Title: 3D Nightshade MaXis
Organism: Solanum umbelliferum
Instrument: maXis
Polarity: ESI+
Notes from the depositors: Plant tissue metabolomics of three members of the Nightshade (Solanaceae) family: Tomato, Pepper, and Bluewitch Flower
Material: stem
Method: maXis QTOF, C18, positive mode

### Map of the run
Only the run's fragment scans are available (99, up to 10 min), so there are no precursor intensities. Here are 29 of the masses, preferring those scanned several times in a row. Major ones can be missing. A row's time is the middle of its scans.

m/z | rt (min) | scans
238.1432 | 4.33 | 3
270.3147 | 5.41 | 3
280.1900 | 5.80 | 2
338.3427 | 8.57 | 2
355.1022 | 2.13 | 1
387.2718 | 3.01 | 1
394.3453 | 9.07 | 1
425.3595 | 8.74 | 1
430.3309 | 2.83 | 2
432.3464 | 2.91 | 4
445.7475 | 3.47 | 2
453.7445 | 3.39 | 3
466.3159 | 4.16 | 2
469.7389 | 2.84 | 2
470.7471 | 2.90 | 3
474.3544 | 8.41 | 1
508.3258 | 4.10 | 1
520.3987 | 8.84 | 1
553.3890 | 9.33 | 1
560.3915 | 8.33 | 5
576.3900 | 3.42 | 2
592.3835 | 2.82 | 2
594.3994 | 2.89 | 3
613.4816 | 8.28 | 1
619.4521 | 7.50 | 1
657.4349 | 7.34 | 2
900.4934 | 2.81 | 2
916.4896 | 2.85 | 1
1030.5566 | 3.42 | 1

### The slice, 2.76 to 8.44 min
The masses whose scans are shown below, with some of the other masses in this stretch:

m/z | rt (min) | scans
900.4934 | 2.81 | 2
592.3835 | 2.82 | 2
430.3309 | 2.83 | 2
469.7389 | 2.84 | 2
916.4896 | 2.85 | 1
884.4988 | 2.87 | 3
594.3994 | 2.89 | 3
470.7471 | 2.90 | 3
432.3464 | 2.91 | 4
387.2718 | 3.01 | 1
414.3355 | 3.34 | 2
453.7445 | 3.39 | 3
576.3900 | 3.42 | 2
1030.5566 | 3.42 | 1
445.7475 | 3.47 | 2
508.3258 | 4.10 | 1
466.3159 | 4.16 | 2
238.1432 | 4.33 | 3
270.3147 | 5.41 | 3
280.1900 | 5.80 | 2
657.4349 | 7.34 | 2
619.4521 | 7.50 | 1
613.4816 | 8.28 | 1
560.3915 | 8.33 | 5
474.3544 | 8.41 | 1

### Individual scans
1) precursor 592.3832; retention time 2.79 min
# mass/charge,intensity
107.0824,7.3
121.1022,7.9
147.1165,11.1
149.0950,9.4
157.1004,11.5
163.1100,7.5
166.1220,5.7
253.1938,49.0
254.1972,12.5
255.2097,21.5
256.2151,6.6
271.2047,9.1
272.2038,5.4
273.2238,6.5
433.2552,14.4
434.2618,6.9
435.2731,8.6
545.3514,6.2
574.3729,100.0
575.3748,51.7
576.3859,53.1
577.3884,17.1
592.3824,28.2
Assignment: C33H54NO8+; most likely C33H53NO8 as [M+H]+. No structure assigned. Class: Steroids and steroid derivatives.
Peak assignments: 121.1022 C9H13+; 147.1165 C11H15+; 149.0950 C10H13O+; 157.1004 C12H13+; 166.1220 C10H16NO+; 253.1938 C19H25+; 255.2097 C19H27+; 271.2047 C19H27O+; 433.2552 C25H37O6+; 435.2731 C25H39O6+; 545.3514 C32H49O7+ (CH5NO lost); 574.3729 C33H52NO7+ (H2O lost); 592.3824 precursor

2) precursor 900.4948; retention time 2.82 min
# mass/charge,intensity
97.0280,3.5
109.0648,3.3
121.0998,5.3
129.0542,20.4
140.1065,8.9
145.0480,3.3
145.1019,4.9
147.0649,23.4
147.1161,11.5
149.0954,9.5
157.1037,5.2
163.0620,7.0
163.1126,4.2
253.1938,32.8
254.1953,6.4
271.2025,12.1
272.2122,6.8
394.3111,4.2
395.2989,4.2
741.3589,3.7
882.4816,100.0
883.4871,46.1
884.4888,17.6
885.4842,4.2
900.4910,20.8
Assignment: Tentatively CC1CNC2(OC3CC4C5CC=C6CC(OC7OC(CO)C(O)C(OC8OC(CO)C(O)C(O)C8O)C7OC7OC(C)C(O)C(O)C7O)CCC6(C)C5CCC4(C)C3C2C)C(O)C1 or a related isomer (C45H73NO17, [M+H]+).
Peak assignments: 121.0998 C9H13+; 129.0542 C6H9O3+; 140.1065 C8H14NO+; 145.1019 C11H13+; 147.0649 C6H11O4+; 147.1161 C11H15+; 149.0954 C10H13O+; 163.1126 C11H15O+; 253.1938 C19H25+; 394.3111 C27H40NO+; 395.2989 C20H43O7+; 882.4816 C45H72NO16+ (H2O lost); 900.4910 precursor

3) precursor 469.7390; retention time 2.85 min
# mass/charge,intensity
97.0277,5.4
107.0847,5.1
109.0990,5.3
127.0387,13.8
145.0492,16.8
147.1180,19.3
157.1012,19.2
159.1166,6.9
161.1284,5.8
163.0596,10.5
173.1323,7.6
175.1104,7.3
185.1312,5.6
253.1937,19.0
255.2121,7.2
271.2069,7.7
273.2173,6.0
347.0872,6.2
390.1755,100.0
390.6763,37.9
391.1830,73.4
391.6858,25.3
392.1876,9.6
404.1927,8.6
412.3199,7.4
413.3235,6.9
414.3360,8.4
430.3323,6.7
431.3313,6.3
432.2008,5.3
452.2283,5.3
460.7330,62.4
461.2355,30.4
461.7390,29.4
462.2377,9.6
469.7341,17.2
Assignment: By mass alone: 173.1323 C13H17+, 159.1166 C12H15+, 157.1012 C12H13+, 147.1180 C11H15+. Formula: undetermined. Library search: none.

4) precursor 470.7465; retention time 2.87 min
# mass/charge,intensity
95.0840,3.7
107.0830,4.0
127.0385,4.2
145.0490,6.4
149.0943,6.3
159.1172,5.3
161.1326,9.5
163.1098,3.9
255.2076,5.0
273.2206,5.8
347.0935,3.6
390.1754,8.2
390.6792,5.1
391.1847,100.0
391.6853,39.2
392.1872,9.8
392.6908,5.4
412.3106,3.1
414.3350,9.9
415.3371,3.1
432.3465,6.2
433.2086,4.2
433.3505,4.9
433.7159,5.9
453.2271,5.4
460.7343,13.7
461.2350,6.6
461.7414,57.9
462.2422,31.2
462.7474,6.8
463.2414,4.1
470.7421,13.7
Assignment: By mass alone: 161.1326 C12H17+, 159.1172 C12H15+. Formula: undetermined. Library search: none.

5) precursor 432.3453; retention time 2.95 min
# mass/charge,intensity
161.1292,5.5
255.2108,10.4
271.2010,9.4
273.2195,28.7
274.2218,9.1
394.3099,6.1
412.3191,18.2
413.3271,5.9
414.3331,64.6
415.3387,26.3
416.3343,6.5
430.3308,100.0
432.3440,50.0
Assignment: C27H46NO3+; most likely C27H45NO3 as [M+H]+. No structure assigned.

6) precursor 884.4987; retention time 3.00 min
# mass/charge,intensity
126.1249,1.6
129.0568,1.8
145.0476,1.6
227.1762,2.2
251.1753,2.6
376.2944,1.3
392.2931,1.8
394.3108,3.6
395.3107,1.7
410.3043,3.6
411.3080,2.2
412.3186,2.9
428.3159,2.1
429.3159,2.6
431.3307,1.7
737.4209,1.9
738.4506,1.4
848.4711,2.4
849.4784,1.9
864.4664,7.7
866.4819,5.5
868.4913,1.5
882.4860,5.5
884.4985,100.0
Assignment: Tentative composition C45H74NO16+.
Peak assignments: 392.2931 C27H38NO+; 394.3108 C27H40NO+; 410.3043 C27H40NO2+; 411.3080 C24H43O5+; 412.3186 C27H42NO2+; 428.3159 C27H42NO3+; 429.3159 C31H41O+; 431.3307 C31H43O+; 737.4209 C43H61O10+; 866.4819 C45H72NO15+ (H2O lost); 884.4985 precursor
Chance of each structure for C45H73NO16 [M+H]+: CC1CCC2(NC1)OC1CC3C4CC=C5CC(OC6OC(CO)C(O)C(O)C6OC6OC(C)C(OC7OC(C)C(O)C(O)C7O)C(O)C6O)CCC5(C)C4CC(O)C3(C)C1C2C: 28%; CC1CCC2(NC1)OC1CC3C4CC=C5CC(OC6OC(CO)C(OC7OC(C)C(O)C(O)C7O)C(O)C6OC6OC(C)C(O)C(O)C6O)CCC5(C)C4CC(O)C3(C)C1C2C: 12%; CC1CCC2(NC1)OC1CC3C4CC=C5CC(OC6OC(CO)C(OC7OC(CO)C(O)C(O)C7OC7OC(C)C(O)C(O)C7O)C(O)C6O)CCC5(C)C4CCC3(C)C1C2C: 7%; CC(C)C=CC1(N)OC2CC3C4CC=C5CC(OC6OC(CO)C(O)C(OC(O)C(O)=C(O)C(O)CCO)C6OC6OC(C)C(O)C(O)C6O)CCC5(C)C4CCC3(C)C2C1C: 6%; CC1CNC2(OC3CC4C5CC=C6CC(OC7C(OC8OC(C)C(O)C(O)C8O)C(O)OC(CO)C7OC7OC(C)C(O)C(O)C7O)CCC6(C)C5CCC4(C)C3C2C)C(O)C1: 3%; other: 44%

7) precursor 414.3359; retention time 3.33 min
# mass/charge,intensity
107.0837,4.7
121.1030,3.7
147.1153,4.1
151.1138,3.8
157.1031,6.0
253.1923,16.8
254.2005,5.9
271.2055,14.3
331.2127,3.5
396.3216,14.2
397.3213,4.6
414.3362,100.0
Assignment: The ion is C27H44NO2+. A better scan would help confirm this.

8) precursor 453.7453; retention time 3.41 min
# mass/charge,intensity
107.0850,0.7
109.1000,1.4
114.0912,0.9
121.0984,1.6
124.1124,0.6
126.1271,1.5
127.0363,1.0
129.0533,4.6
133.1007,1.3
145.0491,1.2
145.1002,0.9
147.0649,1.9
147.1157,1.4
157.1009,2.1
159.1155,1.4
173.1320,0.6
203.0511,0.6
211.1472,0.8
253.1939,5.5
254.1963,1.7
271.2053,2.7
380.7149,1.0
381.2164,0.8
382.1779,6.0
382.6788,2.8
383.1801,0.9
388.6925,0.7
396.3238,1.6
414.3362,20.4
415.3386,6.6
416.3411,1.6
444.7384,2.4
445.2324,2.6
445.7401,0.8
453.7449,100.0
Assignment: By mass alone: 157.1009 C12H13+, 126.1271 C8H16N+. Formula: undetermined. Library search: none.

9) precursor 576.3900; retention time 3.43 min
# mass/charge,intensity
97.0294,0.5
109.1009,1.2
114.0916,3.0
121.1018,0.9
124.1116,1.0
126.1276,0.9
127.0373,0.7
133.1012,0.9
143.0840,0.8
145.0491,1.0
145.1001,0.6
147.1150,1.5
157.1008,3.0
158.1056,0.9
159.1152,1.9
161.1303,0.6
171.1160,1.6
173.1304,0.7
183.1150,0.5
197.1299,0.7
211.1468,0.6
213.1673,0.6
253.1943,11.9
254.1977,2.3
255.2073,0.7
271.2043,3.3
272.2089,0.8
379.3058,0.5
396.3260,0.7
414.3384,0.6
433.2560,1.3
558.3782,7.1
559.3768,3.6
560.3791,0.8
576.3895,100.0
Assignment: Tentatively 3beta-{O-glucopyranosyloxy}-22alphaN-spirosol-5-ene, CC1CCC2(NC1)OC1CC3C4CC=C5CC(OC6OC(CO)C(O)C(O)C6O)CCC5(C)C4CCC3(C)C1C2C or a related isomer (C33H53NO7, [M+H]+).
Peak assignments: 97.0294 C5H5O2+; 109.1009 C8H13+; 114.0916 C6H12NO+; 121.1018 C9H13+; 124.1116 C8H14N+; 126.1276 C8H16N+; 133.1012 C10H13+; 145.0491 C6H9O4+; 145.1001 C11H13+; 157.1008 C12H13+; 171.1160 C13H15+; 211.1468 C16H19+; 253.1943 C19H25+; 271.2043 C19H27O+; 379.3058 C20H43O6+; 396.3260 C27H42NO+; 414.3384 C27H44NO2+; 433.2560 C25H37O6+; 558.3782 C33H52NO6+ (H2O lost); 576.3895 precursor

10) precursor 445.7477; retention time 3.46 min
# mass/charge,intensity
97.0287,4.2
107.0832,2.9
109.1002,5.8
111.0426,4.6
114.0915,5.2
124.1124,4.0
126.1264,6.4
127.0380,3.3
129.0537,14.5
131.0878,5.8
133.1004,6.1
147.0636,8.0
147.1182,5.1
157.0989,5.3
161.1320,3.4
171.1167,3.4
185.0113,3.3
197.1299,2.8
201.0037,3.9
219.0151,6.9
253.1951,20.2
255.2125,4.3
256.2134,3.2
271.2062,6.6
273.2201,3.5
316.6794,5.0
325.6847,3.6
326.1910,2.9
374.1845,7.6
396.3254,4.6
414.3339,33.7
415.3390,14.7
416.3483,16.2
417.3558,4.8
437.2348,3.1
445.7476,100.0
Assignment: By mass alone: 171.1167 C13H15+, 161.1320 C12H17+, 126.1264 C8H16N+, 124.1124 C8H14N+. Formula: undetermined. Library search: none.

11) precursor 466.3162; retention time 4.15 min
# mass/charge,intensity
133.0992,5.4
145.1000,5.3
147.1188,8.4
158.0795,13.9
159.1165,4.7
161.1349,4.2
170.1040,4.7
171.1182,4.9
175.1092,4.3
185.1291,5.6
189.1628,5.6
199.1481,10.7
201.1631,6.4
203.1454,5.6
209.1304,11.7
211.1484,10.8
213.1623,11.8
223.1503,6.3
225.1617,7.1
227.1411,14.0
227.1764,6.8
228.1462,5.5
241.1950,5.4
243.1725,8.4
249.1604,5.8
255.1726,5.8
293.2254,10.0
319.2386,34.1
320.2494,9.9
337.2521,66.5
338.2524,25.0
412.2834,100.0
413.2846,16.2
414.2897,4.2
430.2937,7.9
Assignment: [M+H]+ of C26H43NO6; best candidate, uncertain: glycocholic acid, CC(CCC(=O)NCC(=O)O)C1CCC2C3C(O)CC4CC(O)CCC4(C)C3CC(O)C12C. Class: Steroids and steroid derivatives.
Peak assignments: 145.1000 C11H13+; 159.1165 C12H15+; 189.1628 C14H21+; 199.1481 C15H19+; 201.1631 C15H21+; 211.1484 C16H19+; 213.1623 C16H21+; 227.1411 C16H19O+; 241.1950 C18H25+; 243.1725 C17H23O+; 255.1726 C18H23O+; 337.2521 C24H33O+; 338.2524 C16H36NO6+; 412.2834 C26H38NO3+ (3 H2O lost); 430.2937 C26H40NO4+ (2 H2O lost)
Chance of each structure for C26H43NO6 [M+H]+: glycocholic acid, CC(CCC(=O)NCC(=O)O)C1CCC2C3C(O)CC4CC(O)CCC4(C)C3CC(O)C12C: 70%; CC(CCC(=O)NCC(=O)O)C1CCC2C3(O)CCC4CC(O)CCC4(C)C3CC(O)C12C: 6%; other: 24%

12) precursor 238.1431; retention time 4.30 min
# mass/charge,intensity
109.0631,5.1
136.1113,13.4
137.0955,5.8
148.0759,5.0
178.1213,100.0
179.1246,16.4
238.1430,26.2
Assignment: C13H20NO3+; most likely C13H19NO3 as [M+H]+. No structure assigned.
Peak assignments: 136.1113 C9H14N+; 137.0955 C9H13O+; 148.0759 C9H10NO+ (C4H10O2 lost); 178.1213 C11H16NO+ (C2H4O2 lost); 238.1430 precursor

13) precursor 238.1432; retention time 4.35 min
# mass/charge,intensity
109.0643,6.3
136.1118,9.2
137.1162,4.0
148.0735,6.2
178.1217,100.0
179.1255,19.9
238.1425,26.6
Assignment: C13H20NO3+; most likely C13H19NO3 as [M+H]+. No structure assigned.
Peak assignments: 109.0643 C7H9O+; 136.1118 C9H14N+; 178.1217 C11H16NO+ (C2H4O2 lost); 238.1425 precursor

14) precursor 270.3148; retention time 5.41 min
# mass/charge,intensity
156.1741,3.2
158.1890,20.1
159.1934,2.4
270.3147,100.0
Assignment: Likely Dimethyldioctylammonium, CCCCCCCC[N+](C)(C)CCCCCCCC (C18H40N, [M]+). Class: Organonitrogen compounds.
Peak assignments: 156.1741 C10H22N+; 158.1890 C10H24N+; 270.3147 precursor
Chance of each structure for C18H40N [M]+: Dimethyldioctylammonium, CCCCCCCC[N+](C)(C)CCCCCCCC: 83%; other: 17%

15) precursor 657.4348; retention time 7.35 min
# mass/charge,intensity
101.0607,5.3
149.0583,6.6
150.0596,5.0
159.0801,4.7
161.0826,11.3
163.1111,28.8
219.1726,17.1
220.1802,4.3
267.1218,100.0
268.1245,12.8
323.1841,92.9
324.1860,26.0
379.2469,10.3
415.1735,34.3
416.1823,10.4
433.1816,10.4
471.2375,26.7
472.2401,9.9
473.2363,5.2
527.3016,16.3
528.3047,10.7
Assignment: [M+H]+ of C39H60O8; best candidate, uncertain: CC(C)(C)c1cc(CCC(=O)OCC(CO)(CO)COC(=O)CCc2cc(C(C)(C)C)c(O)c(C(C)(C)C)c2)cc(C(C)(C)C)c1O.
Peak assignments: 101.0607 C5H9O2+; 149.0583 C9H9O2+; 159.0801 C11H11O+; 163.1111 C11H15O+; 219.1726 C15H23O+; 267.1218 C14H19O5+; 323.1841 C18H27O5+; 379.2469 C22H35O5+; 415.1735 C23H27O7+; 471.2375 C27H35O7+; 527.3016 C31H43O7+
Chance of each structure for C39H60O8 [M+H]+: CC(C)(C)c1cc(CCC(=O)OCC(CO)(CO)COC(=O)CCc2cc(C(C)(C)C)c(O)c(C(C)(C)C)c2)cc(C(C)(C)C)c1O: 64%; CC(C)(C)c1cc(CCC(=O)OCC(C)(COC(=O)CCc2cc(C(C)(C)C)c(O)c(C(C)(C)C)c2)C(O)O)cc(C(C)(C)C)c1O: 7%; other: 29%

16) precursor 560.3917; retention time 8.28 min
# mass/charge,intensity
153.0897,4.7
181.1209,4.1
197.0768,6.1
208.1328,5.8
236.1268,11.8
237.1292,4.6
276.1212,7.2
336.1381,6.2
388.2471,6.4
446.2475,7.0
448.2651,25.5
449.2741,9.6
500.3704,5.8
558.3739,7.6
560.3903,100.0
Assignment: C31H55NNaO6+; most likely C31H55NO6 as [M+Na]+. No structure assigned. A better scan would help confirm this.
Peak assignments: 197.0768 C8H14NaO4+; 208.1328 C12H18NO2+; 388.2471 C21H35NNaO4+; 446.2475 C23H37NNaO6+; 448.2651 C23H39NNaO6+; 500.3704 C29H51NNaO4+ (C2H4O2 lost); 560.3903 precursor

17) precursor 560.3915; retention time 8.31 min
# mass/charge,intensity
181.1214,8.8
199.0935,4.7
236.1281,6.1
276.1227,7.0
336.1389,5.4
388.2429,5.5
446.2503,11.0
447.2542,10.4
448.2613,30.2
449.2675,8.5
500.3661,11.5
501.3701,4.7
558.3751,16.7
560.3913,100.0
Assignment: Tentative composition C31H55NNaO6+. A better scan would help confirm this.

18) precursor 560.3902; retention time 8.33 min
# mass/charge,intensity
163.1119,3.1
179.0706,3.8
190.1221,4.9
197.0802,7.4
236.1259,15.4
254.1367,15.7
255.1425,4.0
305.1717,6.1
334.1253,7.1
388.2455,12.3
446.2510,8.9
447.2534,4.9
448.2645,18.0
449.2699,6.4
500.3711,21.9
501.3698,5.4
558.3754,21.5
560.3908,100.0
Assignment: C31H55NNaO6+; most likely C31H55NO6 as [M+Na]+. No structure assigned. A better scan would help confirm this.
Peak assignments: 163.1119 C11H15O+; 179.0706 C10H11O3+; 190.1221 C12H16NO+; 197.0802 C10H13O4+; 236.1259 C11H19NNaO3+; 305.1717 C16H26NaO4+; 334.1253 C15H21NNaO6+; 388.2455 C21H35NNaO4+; 446.2510 C23H37NNaO6+; 448.2645 C23H39NNaO6+; 500.3711 C29H51NNaO4+ (C2H4O2 lost); 560.3908 precursor

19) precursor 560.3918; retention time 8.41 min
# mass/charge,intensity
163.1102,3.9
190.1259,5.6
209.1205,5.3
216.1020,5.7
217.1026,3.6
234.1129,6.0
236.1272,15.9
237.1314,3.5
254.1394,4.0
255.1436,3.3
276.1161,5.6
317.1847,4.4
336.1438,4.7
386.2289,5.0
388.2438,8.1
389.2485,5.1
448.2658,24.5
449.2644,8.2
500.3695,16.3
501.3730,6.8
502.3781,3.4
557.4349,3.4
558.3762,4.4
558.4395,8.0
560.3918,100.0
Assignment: C31H55NNaO6+; most likely C31H55NO6 as [M+Na]+. No structure assigned.
Peak assignments: 163.1102 C9H16NaO+; 216.1020 C13H14NO2+; 217.1026 C17H13+; 234.1129 C13H16NO3+; 254.1394 C13H20NO4+; 336.1438 C15H23NNaO6+; 386.2289 C21H33NNaO4+; 388.2438 C21H35NNaO4+; 448.2658 C23H39NNaO6+; 500.3695 C29H51NNaO4+ (C2H4O2 lost); 560.3918 precursor

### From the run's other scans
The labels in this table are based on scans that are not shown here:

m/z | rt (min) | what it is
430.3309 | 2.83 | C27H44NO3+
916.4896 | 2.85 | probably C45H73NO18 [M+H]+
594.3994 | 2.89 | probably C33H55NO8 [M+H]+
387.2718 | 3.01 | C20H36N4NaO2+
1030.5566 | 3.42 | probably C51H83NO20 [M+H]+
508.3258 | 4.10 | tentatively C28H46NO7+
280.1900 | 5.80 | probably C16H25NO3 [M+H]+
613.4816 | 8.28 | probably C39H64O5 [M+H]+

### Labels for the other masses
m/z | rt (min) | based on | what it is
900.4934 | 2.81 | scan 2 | tentatively CC1CNC2(OC3CC4C5CC=C6CC(OC7OC(CO)C(O)C(OC8OC(CO)C(O)C(O)C8O)C7OC7OC(C)C(O)C(O)C7O)CCC6(C)C5CCC4(C)C3C2C)C(O)C1 or an isomer, C45H73NO17 [M+H]+
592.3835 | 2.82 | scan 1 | probably C33H53NO8 [M+H]+
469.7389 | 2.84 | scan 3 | unassigned
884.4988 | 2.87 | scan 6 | tentatively C45H74NO16+
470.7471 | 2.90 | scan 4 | unassigned
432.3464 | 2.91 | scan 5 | probably C27H45NO3 [M+H]+
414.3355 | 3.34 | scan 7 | probably C27H44NO2+
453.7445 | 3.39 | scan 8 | unassigned
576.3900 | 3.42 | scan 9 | tentatively 3beta-{O-glucopyranosyloxy}-22alphaN-spirosol-5-ene or an isomer, C33H53NO7 [M+H]+
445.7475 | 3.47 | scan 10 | unassigned
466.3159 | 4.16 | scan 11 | tentatively glycocholic acid, C26H43NO6 [M+H]+
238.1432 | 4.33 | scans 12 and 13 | probably C13H19NO3 [M+H]+
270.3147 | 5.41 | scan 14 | likely Dimethyldioctylammonium, C18H40N [M]+, usually a lab contaminant
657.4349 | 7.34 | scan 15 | tentatively CC(C)(C)c1cc(CCC(=O)OCC(CO)(CO)COC(=O)CCc2cc(C(C)(C)C)c(O)c(C(C)(C)C)c2)cc(C(C)(C)C)c1O, C39H60O8 [M+H]+, usually a lab contaminant
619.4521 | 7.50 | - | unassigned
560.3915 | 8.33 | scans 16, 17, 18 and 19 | probably C31H55NO6 [M+Na]+
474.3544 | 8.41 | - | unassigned